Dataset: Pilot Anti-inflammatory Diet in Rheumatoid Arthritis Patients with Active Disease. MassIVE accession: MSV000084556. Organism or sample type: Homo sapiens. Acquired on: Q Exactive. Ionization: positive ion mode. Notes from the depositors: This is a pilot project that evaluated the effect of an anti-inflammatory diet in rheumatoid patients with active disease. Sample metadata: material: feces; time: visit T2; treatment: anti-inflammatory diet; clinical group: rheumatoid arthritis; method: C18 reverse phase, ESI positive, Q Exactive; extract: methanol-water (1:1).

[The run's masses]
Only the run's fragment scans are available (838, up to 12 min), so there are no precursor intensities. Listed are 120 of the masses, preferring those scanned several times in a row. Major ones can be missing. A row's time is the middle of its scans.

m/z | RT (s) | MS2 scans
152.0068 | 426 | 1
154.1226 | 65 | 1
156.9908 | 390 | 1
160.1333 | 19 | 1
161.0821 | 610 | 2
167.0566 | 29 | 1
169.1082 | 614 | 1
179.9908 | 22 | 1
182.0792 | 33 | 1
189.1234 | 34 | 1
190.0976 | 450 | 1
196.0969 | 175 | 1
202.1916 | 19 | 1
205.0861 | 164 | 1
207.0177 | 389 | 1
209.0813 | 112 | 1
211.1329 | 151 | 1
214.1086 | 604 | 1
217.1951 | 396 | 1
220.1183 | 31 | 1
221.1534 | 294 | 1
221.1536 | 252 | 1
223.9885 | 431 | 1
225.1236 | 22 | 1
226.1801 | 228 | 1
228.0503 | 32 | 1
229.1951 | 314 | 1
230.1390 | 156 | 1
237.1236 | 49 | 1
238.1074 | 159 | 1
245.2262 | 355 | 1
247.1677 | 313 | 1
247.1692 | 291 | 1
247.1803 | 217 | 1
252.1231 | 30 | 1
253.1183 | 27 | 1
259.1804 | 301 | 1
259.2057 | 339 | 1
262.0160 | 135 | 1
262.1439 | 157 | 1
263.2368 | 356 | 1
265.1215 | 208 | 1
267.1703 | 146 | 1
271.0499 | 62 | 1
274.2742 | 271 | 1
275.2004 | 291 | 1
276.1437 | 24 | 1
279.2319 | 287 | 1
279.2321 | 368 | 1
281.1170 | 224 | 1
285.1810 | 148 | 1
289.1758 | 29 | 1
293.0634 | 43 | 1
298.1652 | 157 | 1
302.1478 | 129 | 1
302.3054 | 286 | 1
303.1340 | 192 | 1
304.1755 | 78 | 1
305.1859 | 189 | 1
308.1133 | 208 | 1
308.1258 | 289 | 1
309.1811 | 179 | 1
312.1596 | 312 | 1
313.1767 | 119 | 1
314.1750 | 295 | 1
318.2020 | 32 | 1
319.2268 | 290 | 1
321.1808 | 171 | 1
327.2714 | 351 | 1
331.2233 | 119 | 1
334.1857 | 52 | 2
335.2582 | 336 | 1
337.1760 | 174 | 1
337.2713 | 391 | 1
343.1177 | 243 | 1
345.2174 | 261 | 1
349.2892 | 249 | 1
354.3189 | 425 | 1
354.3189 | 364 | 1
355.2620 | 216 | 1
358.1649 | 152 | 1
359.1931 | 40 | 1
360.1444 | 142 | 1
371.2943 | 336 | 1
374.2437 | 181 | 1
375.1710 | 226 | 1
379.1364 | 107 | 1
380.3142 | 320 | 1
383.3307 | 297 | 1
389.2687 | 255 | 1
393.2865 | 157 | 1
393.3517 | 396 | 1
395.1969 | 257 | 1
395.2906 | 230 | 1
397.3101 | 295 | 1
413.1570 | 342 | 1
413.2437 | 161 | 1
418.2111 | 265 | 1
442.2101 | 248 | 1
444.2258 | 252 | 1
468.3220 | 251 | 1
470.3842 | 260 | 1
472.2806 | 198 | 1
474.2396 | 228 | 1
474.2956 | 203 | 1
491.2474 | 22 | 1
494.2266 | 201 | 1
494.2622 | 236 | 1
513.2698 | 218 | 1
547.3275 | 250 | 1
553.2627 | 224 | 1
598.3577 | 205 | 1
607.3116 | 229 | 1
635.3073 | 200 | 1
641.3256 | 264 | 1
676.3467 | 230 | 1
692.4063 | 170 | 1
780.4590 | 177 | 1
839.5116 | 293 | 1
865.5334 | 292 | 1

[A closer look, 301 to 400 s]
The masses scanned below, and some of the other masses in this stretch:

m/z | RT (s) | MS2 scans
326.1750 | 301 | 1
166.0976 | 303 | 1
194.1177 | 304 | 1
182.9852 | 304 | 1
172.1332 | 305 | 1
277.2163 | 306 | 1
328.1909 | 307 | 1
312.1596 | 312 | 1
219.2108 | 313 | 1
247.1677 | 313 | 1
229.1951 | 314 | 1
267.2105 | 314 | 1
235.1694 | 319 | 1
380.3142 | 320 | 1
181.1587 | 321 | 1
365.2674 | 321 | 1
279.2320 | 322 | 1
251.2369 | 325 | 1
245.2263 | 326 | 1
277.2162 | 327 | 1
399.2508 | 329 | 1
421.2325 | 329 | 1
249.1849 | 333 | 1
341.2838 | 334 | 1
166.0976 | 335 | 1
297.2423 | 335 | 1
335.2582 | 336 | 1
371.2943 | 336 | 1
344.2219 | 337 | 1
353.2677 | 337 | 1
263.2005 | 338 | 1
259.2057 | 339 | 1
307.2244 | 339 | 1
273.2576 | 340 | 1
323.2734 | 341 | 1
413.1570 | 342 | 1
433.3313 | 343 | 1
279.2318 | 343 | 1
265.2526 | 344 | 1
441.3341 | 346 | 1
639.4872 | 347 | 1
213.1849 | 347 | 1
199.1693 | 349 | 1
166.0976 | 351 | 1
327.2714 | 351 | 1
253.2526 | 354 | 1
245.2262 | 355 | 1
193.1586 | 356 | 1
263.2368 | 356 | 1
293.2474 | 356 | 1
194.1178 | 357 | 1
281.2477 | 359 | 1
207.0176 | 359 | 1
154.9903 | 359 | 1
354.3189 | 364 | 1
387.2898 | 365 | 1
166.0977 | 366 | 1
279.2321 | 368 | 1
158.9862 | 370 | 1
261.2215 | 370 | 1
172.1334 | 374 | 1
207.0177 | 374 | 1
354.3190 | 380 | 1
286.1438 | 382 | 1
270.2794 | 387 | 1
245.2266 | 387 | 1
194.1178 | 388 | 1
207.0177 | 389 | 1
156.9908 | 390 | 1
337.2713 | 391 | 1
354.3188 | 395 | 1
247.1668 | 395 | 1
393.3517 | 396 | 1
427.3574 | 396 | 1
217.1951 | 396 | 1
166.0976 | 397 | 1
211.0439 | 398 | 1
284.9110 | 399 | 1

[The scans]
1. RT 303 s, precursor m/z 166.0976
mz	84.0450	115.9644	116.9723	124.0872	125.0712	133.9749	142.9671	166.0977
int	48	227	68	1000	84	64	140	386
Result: Ion C8H12N3O+, likely [M+H]+ of C8H11N3O; structure open.
Peak assignments: 84.0450: C4H6NO+; 124.0872: C6H10N3+; 125.0712: C6H9N2O+; 166.0977: C8H12N3O+ (precursor)
Possible structures for C8H11N3O [M+H]+ (probability): N-(2,5-dimethylpyrimidin-4-yl)acetamide, CC(=O)Nc1nc(C)ncc1C (in silico): 8%; N-(4,6-dimethylpyrimidin-2-yl)acetamide, CC(=O)Nc1nc(C)cc(C)n1: 4%; other: 88%

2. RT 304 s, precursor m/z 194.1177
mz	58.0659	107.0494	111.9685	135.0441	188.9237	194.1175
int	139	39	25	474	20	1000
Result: [M]+ of C11H16NO2; best candidate, uncertain: (4-carboxyphenyl)methyl-trimethylazanium, C[N+](C)(C)Cc1ccc(C(=O)O)cc1.
Peak assignments: 58.0659: C3H8N+; 107.0494: C7H7O+; 135.0441: C8H7O2+; 194.1175: C11H16NO2+ (precursor)
Possible structures for C11H16NO2 [M]+ (probability): (4-carboxyphenyl)methyl-trimethylazanium, C[N+](C)(C)Cc1ccc(C(=O)O)cc1: 58%; (3-carboxyphenyl)methyl-trimethylazanium, C[N+](C)(C)Cc1cccc(C(=O)O)c1: 6%; other: 36%

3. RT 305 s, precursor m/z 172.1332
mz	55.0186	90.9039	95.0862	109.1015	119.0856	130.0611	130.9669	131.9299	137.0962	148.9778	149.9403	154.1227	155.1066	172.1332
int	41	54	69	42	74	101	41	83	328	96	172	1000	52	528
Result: Likely gabapentin, NCC1(CC(=O)O)CCCCC1 (C9H17NO2, [M+H]+).
Peak assignments: 55.0186: C3H3O+; 95.0862: C7H11+; 109.1015: C8H13+; 119.0856: C9H11+; 137.0962: C9H13O+; 154.1227: C9H16NO+; 155.1066: C9H15O2+; 172.1332: C9H18NO2+ (precursor)
Possible structures for C9H17NO2 [M+H]+ (probability): gabapentin, NCC1(CC(=O)O)CCCCC1: 71%; other: 29%

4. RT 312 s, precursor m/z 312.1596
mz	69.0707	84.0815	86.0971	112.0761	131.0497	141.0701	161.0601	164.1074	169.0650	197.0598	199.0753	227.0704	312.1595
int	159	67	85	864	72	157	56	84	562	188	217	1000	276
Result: Likely Piperettine, O=C(C=CC=CC=Cc1ccc2c(c1)OCO2)N1CCCCC1 (C19H21NO3, [M+H]+).
Peak assignments: 69.0707: C5H9+; 84.0815: C5H10N+ tetrahydropyridinium (piperidine type); 86.0971: C5H12N+ (piece *N1CCCCC1); 112.0761: C6H10NO+ (piece *C(=O)N1CCCCC1); 131.0497: C9H7O+; 141.0701: C11H9+; 161.0601: C10H9O2+; 164.1074: C10H14NO+ (piece *C=CC=CC(=O)N1CCCCC1); 169.0650: C12H9O+; 197.0598: C13H9O2+; 199.0753: C13H11O2+ (piece *C=CC=CC=Cc1ccc2c(c1)OCO2); 227.0704: C14H11O3+ (piece *C(=O)C=CC=CC=Cc1ccc2c(c1)OCO2); 312.1595: C19H22NO3+ (precursor)
Possible structures for C19H21NO3 [M+H]+ (probability): Piperettine, O=C(C=CC=CC=Cc1ccc2c(c1)OCO2)N1CCCCC1: 72%; other: 28%

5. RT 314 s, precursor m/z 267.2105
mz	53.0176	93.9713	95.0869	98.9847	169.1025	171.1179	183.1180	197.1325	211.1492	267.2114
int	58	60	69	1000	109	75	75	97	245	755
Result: The ion is C20H27+. Possibly formed in the source.

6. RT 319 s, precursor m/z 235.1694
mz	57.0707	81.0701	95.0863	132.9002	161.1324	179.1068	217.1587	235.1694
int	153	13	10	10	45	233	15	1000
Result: Likely 3,5-Ditert-butyl-4-hydroxybenzaldehyde, CC(C)(C)c1cc(C=O)cc(C(C)(C)C)c1O (C15H22O2, [M+H]+).
Peak assignments: 57.0707: C4H9+ (piece *C(C)(C)C); 81.0701: C6H9+; 95.0863: C7H11+; 161.1324: C12H17+; 179.1068: C11H15O2+ (piece *c1cc(C=O)cc(C(C)(C)C)c1O); 217.1587: C15H21O+; 235.1694: C15H23O2+ (precursor)
Possible structures for C15H22O2 [M+H]+ (probability): 3,5-Ditert-butyl-4-hydroxybenzaldehyde, CC(C)(C)c1cc(C=O)cc(C(C)(C)C)c1O: 86%; 3,5-Di-tert-butylsalicylaldehyde, CC(C)(C)c1cc(C=O)c(O)c(C(C)(C)C)c1: 6%; other: 8%

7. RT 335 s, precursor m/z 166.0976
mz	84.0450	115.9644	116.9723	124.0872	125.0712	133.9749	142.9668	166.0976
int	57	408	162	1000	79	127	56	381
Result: Ion C8H12N3O+, likely [M+H]+ of C8H11N3O; structure open. A better scan would help confirm this.
Peak assignments: 84.0450: C4H6NO+; 124.0872: C6H10N3+; 125.0712: C6H9N2O+; 166.0976: C8H12N3O+ (precursor)
Possible structures for C8H11N3O [M+H]+ (probability): N-(2,5-dimethylpyrimidin-4-yl)acetamide, CC(=O)Nc1nc(C)ncc1C (in silico): 7%; N-(4,6-dimethylpyrimidin-2-yl)acetamide, CC(=O)Nc1nc(C)cc(C)n1: 4%; other: 89%

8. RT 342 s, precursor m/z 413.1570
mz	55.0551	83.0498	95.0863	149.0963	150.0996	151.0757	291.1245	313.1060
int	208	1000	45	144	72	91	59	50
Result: Ion C21H26NaO7+, likely [M+Na]+ of C21H26O7; structure open.
Peak assignments: 55.0551: C4H7+; 83.0498: C5H7O+; 95.0863: C7H11+; 149.0963: C10H13O+; 151.0757: C9H11O2+; 291.1245: C16H19O5+; 313.1060: C16H18NaO5+

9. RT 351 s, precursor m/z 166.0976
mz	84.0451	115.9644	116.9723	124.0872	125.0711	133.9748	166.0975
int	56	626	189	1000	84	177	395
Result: Ion C8H12N3O+, likely [M+H]+ of C8H11N3O; structure open. A better scan would help confirm this.
Peak assignments: 84.0451: C4H6NO+; 124.0872: C6H10N3+; 125.0711: C6H9N2O+; 166.0975: C8H12N3O+ (precursor)

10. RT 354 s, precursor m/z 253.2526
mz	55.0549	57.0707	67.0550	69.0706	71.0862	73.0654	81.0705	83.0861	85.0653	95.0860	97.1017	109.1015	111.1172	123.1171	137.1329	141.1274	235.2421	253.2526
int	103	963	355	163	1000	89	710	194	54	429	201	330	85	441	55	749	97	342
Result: The ion is C17H33O+.
Peak assignments: 55.0549: C4H7+; 57.0707: C4H9+; 67.0550: C5H7+; 69.0706: C5H9+; 71.0862: C5H11+; 73.0654: C4H9O+; 81.0705: C6H9+; 83.0861: C6H11+; 85.0653: C5H9O+; 95.0860: C7H11+; 97.1017: C7H13+; 109.1015: C8H13+; 111.1172: C8H15+; 123.1171: C9H15+; 137.1329: C10H17+; 141.1274: C9H17O+; 235.2421: C17H31+; 253.2526: C17H33O+ (precursor)

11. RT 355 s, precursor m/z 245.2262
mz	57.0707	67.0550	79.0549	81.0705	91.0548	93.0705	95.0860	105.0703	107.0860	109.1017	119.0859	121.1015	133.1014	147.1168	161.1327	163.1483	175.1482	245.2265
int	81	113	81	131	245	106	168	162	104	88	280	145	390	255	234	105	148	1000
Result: The ion is C18H29+.
Peak assignments: 57.0707: C4H9+; 67.0550: C5H7+; 79.0549: C6H7+; 81.0705: C6H9+; 91.0548: C7H7+; 93.0705: C7H9+; 95.0860: C7H11+; 105.0703: C8H9+; 107.0860: C8H11+; 109.1017: C8H13+; 119.0859: C9H11+; 121.1015: C9H13+; 133.1014: C10H13+; 147.1168: C11H15+; 161.1327: C12H17+; 163.1483: C12H19+; 175.1482: C13H19+; 245.2265: C18H29+ (precursor)

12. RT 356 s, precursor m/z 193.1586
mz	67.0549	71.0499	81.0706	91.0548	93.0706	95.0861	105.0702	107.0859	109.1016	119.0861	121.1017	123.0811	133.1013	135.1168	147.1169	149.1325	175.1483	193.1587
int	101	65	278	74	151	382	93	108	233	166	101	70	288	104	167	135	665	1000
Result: Level 3: related to the [M+H-2H2O]+ ion of 12-Hydroxy lauric acid, O=C(O)CCCCCCCCCCCO, with +C (+12.0000 Da). (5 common, 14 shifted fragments) Ion formula C13H21O+. The link is tentative.
Peak assignments: 67.0549: C5H7+; 71.0499: C4H7O+; 81.0706: C6H9+; 91.0548: C7H7+; 93.0706: C7H9+; 95.0861: C7H11+; 105.0702: C8H9+; 107.0859: C8H11+; 109.1016: C8H13+; 119.0861: C9H11+; 121.1017: C9H13+; 123.0811: C8H11O+; 133.1013: C10H13+; 135.1168: C10H15+; 147.1169: C11H15+; 149.1325: C11H17+; 175.1483: C13H19+; 193.1587: C13H21O+ (precursor)

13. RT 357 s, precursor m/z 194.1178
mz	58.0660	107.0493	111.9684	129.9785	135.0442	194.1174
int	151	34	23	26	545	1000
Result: [M]+ of C11H16NO2; best candidate, uncertain: (4-carboxyphenyl)methyl-trimethylazanium, C[N+](C)(C)Cc1ccc(C(=O)O)cc1.
Peak assignments: 58.0660: C3H8N+; 107.0493: C7H7O+; 135.0442: C8H7O2+; 194.1174: C11H16NO2+ (precursor)
Possible structures for C11H16NO2 [M]+ (probability): (4-carboxyphenyl)methyl-trimethylazanium, C[N+](C)(C)Cc1ccc(C(=O)O)cc1: 58%; (3-carboxyphenyl)methyl-trimethylazanium, C[N+](C)(C)Cc1cccc(C(=O)O)c1: 6%; other: 36%

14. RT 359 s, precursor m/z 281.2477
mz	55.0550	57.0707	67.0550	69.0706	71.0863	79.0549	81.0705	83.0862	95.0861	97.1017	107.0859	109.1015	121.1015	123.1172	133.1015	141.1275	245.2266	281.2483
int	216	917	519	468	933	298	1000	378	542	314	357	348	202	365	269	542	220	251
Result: The ion is C18H33O2+. Likely class: Fatty Acyls.
Peak assignments: 55.0550: C4H7+; 57.0707: C4H9+; 67.0550: C5H7+; 69.0706: C5H9+; 71.0863: C5H11+; 79.0549: C6H7+; 81.0705: C6H9+; 83.0862: C6H11+; 95.0861: C7H11+; 97.1017: C7H13+; 107.0859: C8H11+; 109.1015: C8H13+; 121.1015: C9H13+; 123.1172: C9H15+; 133.1015: C10H13+; 141.1275: C9H17O+; 245.2266: C18H29+; 281.2483: C18H33O2+ (precursor)

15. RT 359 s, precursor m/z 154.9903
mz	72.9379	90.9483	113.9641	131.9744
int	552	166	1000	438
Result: Likely inorganic or metal-containing ion.

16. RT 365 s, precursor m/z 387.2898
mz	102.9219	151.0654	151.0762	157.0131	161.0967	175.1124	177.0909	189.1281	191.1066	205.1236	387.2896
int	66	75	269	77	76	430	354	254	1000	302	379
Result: Tentative composition C25H39O3+.
Peak assignments: 151.0762: C9H11O2+; 161.0967: C11H13O+; 175.1124: C12H15O+; 177.0909: C11H13O2+; 189.1281: C13H17O+; 191.1066: C12H15O2+; 205.1236: C13H17O2+; 387.2896: C25H39O3+ (precursor)

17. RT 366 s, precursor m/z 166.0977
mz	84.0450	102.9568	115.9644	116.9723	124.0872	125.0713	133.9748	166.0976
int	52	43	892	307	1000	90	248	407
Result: The ion is C8H12N3O+. A better scan would help confirm this. Much of the strong signal is not assigned to this ion.

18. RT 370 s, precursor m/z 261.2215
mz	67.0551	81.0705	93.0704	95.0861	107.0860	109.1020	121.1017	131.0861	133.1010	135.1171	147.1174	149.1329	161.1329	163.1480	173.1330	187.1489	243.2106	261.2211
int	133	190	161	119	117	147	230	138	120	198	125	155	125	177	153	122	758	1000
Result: The ion is C18H29O+.
Peak assignments: 67.0551: C5H7+; 81.0705: C6H9+; 93.0704: C7H9+; 95.0861: C7H11+; 107.0860: C8H11+; 109.1020: C8H13+; 121.1017: C9H13+; 131.0861: C10H11+; 133.1010: C10H13+; 135.1171: C10H15+; 147.1174: C11H15+; 149.1329: C11H17+; 161.1329: C12H17+; 163.1480: C12H19+; 173.1330: C13H17+; 187.1489: C14H19+; 243.2106: C18H27+; 261.2211: C18H29O+ (precursor)

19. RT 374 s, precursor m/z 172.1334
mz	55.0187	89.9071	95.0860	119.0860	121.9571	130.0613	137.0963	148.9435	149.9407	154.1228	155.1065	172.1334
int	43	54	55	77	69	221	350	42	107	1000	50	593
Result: Likely gabapentin, NCC1(CC(=O)O)CCCCC1 (C9H17NO2, [M+H]+).
Peak assignments: 55.0187: C3H3O+; 95.0860: C7H11+; 119.0860: C9H11+; 137.0963: C9H13O+; 154.1228: C9H16NO+; 155.1065: C9H15O2+; 172.1334: C9H18NO2+ (precursor)
Possible structures for C9H17NO2 [M+H]+ (probability): gabapentin, NCC1(CC(=O)O)CCCCC1: 70%; other: 30%

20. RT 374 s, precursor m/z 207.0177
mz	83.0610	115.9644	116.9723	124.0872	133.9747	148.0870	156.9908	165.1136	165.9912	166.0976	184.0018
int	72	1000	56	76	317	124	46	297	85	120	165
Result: By mass alone: 83.0610 C4H7N2+.

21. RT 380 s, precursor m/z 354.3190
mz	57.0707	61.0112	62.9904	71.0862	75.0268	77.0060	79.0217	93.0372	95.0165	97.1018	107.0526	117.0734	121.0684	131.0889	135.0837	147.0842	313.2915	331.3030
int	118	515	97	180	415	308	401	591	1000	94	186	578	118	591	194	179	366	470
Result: By mass alone: 97.1018 C7H13+, 71.0862 C5H11+.

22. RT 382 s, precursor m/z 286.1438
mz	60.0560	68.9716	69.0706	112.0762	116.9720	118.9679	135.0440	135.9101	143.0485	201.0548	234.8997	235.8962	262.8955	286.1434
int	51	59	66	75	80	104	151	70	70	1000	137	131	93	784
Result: The ion is C17H20NO3+. Likely class: Benzodioxoles.
Peak assignments: 69.0706: C5H9+; 112.0762: C6H10NO+; 135.0440: C8H7O2+; 201.0548: C12H9O3+; 286.1434: C17H20NO3+ (precursor)

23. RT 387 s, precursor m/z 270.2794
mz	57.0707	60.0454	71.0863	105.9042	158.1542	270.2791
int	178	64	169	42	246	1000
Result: Ion C17H36NO+, likely [M+H]+ of C17H35NO; structure open.
Peak assignments: 57.0707: C4H9+; 60.0454: C2H6NO+; 71.0863: C5H11+; 158.1542: C9H20NO+; 270.2791: C17H36NO+ (precursor)
Possible structures for C17H35NO [M+H]+ (probability): N,N-bis(2-ethylhexyl)formamide, CCCCC(CC)CN(C=O)CC(CC)CCCC: 28%; N,N-dioctylformamide, CCCCCCCCN(C=O)CCCCCCCC: 6%; N-octylnonanamide, CCCCCCCCNC(=O)CCCCCCCC: 4%; other: 62%

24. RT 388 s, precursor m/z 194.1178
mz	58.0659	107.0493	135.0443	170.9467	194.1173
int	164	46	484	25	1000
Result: [M]+ of C11H16NO2; best candidate, uncertain: (4-carboxyphenyl)methyl-trimethylazanium, C[N+](C)(C)Cc1ccc(C(=O)O)cc1.
Peak assignments: 58.0659: C3H8N+; 107.0493: C7H7O+; 135.0443: C8H7O2+; 194.1173: C11H16NO2+ (precursor)
Possible structures for C11H16NO2 [M]+ (probability): (4-carboxyphenyl)methyl-trimethylazanium, C[N+](C)(C)Cc1ccc(C(=O)O)cc1: 58%; (3-carboxyphenyl)methyl-trimethylazanium, C[N+](C)(C)Cc1cccc(C(=O)O)c1: 6%; other: 36%

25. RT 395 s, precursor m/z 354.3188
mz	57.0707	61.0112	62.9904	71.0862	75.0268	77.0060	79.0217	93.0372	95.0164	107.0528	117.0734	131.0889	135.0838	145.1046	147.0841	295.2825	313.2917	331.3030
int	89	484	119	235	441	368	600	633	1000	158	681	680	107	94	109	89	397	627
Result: By mass alone: 71.0862 C5H11+.

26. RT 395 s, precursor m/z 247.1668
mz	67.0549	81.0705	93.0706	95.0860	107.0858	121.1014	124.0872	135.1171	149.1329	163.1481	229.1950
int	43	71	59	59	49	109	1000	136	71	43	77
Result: The ion is C12H19N6+.
Peak assignments: 67.0549: C5H7+; 81.0705: C6H9+; 93.0706: C7H9+; 95.0860: C7H11+; 107.0858: C8H11+; 124.0872: C6H10N3+

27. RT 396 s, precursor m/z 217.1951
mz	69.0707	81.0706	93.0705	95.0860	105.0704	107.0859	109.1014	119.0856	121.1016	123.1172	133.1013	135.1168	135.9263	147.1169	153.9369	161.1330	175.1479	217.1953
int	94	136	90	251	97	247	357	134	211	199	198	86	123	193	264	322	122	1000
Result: The ion is C16H25+.
Peak assignments: 69.0707: C5H9+; 81.0706: C6H9+; 93.0705: C7H9+; 95.0860: C7H11+; 105.0704: C8H9+; 107.0859: C8H11+; 109.1014: C8H13+; 119.0856: C9H11+; 121.1016: C9H13+; 123.1172: C9H15+; 133.1013: C10H13+; 135.1168: C10H15+; 147.1169: C11H15+; 161.1330: C12H17+; 175.1479: C13H19+; 217.1953: C16H25+ (precursor)

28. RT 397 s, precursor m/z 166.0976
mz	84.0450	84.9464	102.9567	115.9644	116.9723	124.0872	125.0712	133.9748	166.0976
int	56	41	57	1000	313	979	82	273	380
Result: The ion is C8H12N3O+. A better scan would help confirm this. Much of the strong signal is not assigned to this ion.

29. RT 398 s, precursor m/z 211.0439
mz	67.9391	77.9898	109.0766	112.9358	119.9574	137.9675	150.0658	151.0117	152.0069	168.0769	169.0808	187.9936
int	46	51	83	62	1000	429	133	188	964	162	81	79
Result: Unassigned.

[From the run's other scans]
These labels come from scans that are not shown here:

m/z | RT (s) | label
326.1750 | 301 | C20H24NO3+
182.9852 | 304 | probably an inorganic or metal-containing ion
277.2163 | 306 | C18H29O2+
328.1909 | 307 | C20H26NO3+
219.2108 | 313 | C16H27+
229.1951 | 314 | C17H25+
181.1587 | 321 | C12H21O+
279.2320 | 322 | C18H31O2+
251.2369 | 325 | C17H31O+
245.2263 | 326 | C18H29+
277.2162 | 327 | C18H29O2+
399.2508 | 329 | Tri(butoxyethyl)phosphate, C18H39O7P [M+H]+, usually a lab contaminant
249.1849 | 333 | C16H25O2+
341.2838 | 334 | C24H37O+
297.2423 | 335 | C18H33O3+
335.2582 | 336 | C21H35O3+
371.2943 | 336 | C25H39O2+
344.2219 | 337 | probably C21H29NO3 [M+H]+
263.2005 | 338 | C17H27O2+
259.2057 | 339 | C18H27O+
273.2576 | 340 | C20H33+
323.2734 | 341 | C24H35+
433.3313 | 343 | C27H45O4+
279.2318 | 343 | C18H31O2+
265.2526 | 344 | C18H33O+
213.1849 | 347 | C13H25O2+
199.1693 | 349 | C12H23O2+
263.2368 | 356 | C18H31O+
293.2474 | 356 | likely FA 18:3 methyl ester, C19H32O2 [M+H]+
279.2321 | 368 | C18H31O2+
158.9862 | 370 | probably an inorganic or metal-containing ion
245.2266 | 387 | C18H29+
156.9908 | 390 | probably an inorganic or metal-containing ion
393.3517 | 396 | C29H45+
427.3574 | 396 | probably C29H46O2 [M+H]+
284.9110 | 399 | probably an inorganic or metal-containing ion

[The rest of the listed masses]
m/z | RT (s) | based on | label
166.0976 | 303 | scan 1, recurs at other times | probably C8H11N3O [M+H]+ (perhaps background, or a peak's tail)
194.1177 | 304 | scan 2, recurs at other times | tentatively (4-carboxyphenyl)methyl-trimethylazanium, C11H16NO2 [M]+, usually a lab contaminant (perhaps background, or a peak's tail)
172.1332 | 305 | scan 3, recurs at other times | likely gabapentin, C9H17NO2 [M+H]+ (perhaps background, or a peak's tail)
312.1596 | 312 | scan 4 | likely Piperettine, C19H21NO3 [M+H]+
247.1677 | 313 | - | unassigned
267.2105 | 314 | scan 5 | probably C20H27+
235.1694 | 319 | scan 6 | likely 3,5-Ditert-butyl-4-hydroxybenzaldehyde, C15H22O2 [M+H]+, usually a lab contaminant
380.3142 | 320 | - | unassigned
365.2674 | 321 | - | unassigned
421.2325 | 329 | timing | probably [M+Na]+ of the molecule that gives 399.2508 (Tri(butoxyethyl)phosphate), usually a lab contaminant
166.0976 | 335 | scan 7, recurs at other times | probably C8H11N3O [M+H]+ (perhaps background, or a peak's tail)
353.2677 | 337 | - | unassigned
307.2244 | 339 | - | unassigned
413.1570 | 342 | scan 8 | probably C21H26O7 [M+Na]+
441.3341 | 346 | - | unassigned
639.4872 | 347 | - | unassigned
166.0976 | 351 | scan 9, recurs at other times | probably C8H11N3O [M+H]+ (perhaps background, or a peak's tail)
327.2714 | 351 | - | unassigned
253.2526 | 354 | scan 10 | C17H33O+
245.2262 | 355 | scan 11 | C18H29+
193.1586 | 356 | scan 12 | C13H21O+
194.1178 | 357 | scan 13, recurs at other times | tentatively (4-carboxyphenyl)methyl-trimethylazanium, C11H16NO2 [M]+, usually a lab contaminant (perhaps background, or a peak's tail)
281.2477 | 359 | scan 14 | C18H33O2+
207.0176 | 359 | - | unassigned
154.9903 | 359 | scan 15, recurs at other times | probably an inorganic or metal-containing ion (perhaps background, or a peak's tail)
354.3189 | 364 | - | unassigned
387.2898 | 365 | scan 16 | tentatively C25H39O3+
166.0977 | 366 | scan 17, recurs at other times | probably C8H12N3O+ (the spectrum may be mixed) (perhaps background, or a peak's tail)
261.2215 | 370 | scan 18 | C18H29O+
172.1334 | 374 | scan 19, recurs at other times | likely gabapentin, C9H17NO2 [M+H]+ (perhaps background, or a peak's tail)
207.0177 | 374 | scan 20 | unassigned
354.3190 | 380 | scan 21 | unassigned
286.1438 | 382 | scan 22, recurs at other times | C17H20NO3+ (perhaps background, or a peak's tail)
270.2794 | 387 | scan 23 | probably C17H35NO [M+H]+
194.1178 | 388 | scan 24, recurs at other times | tentatively (4-carboxyphenyl)methyl-trimethylazanium, C11H16NO2 [M]+, usually a lab contaminant (perhaps background, or a peak's tail)
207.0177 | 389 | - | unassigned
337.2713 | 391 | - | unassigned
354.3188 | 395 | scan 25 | unassigned
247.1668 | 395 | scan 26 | C12H19N6+
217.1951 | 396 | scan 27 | C16H25+
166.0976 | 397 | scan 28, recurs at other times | probably C8H12N3O+ (the spectrum may be mixed) (perhaps background, or a peak's tail)
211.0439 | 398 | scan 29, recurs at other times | unassigned (perhaps background, or a peak's tail)

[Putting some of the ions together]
- At 329 s, 2 masses probably come from one molecule, Tri(butoxyethyl)phosphate (C18H39O7P), usually a lab contaminant: 399.2508 [M+H]+ and 421.2325 [M+Na]+.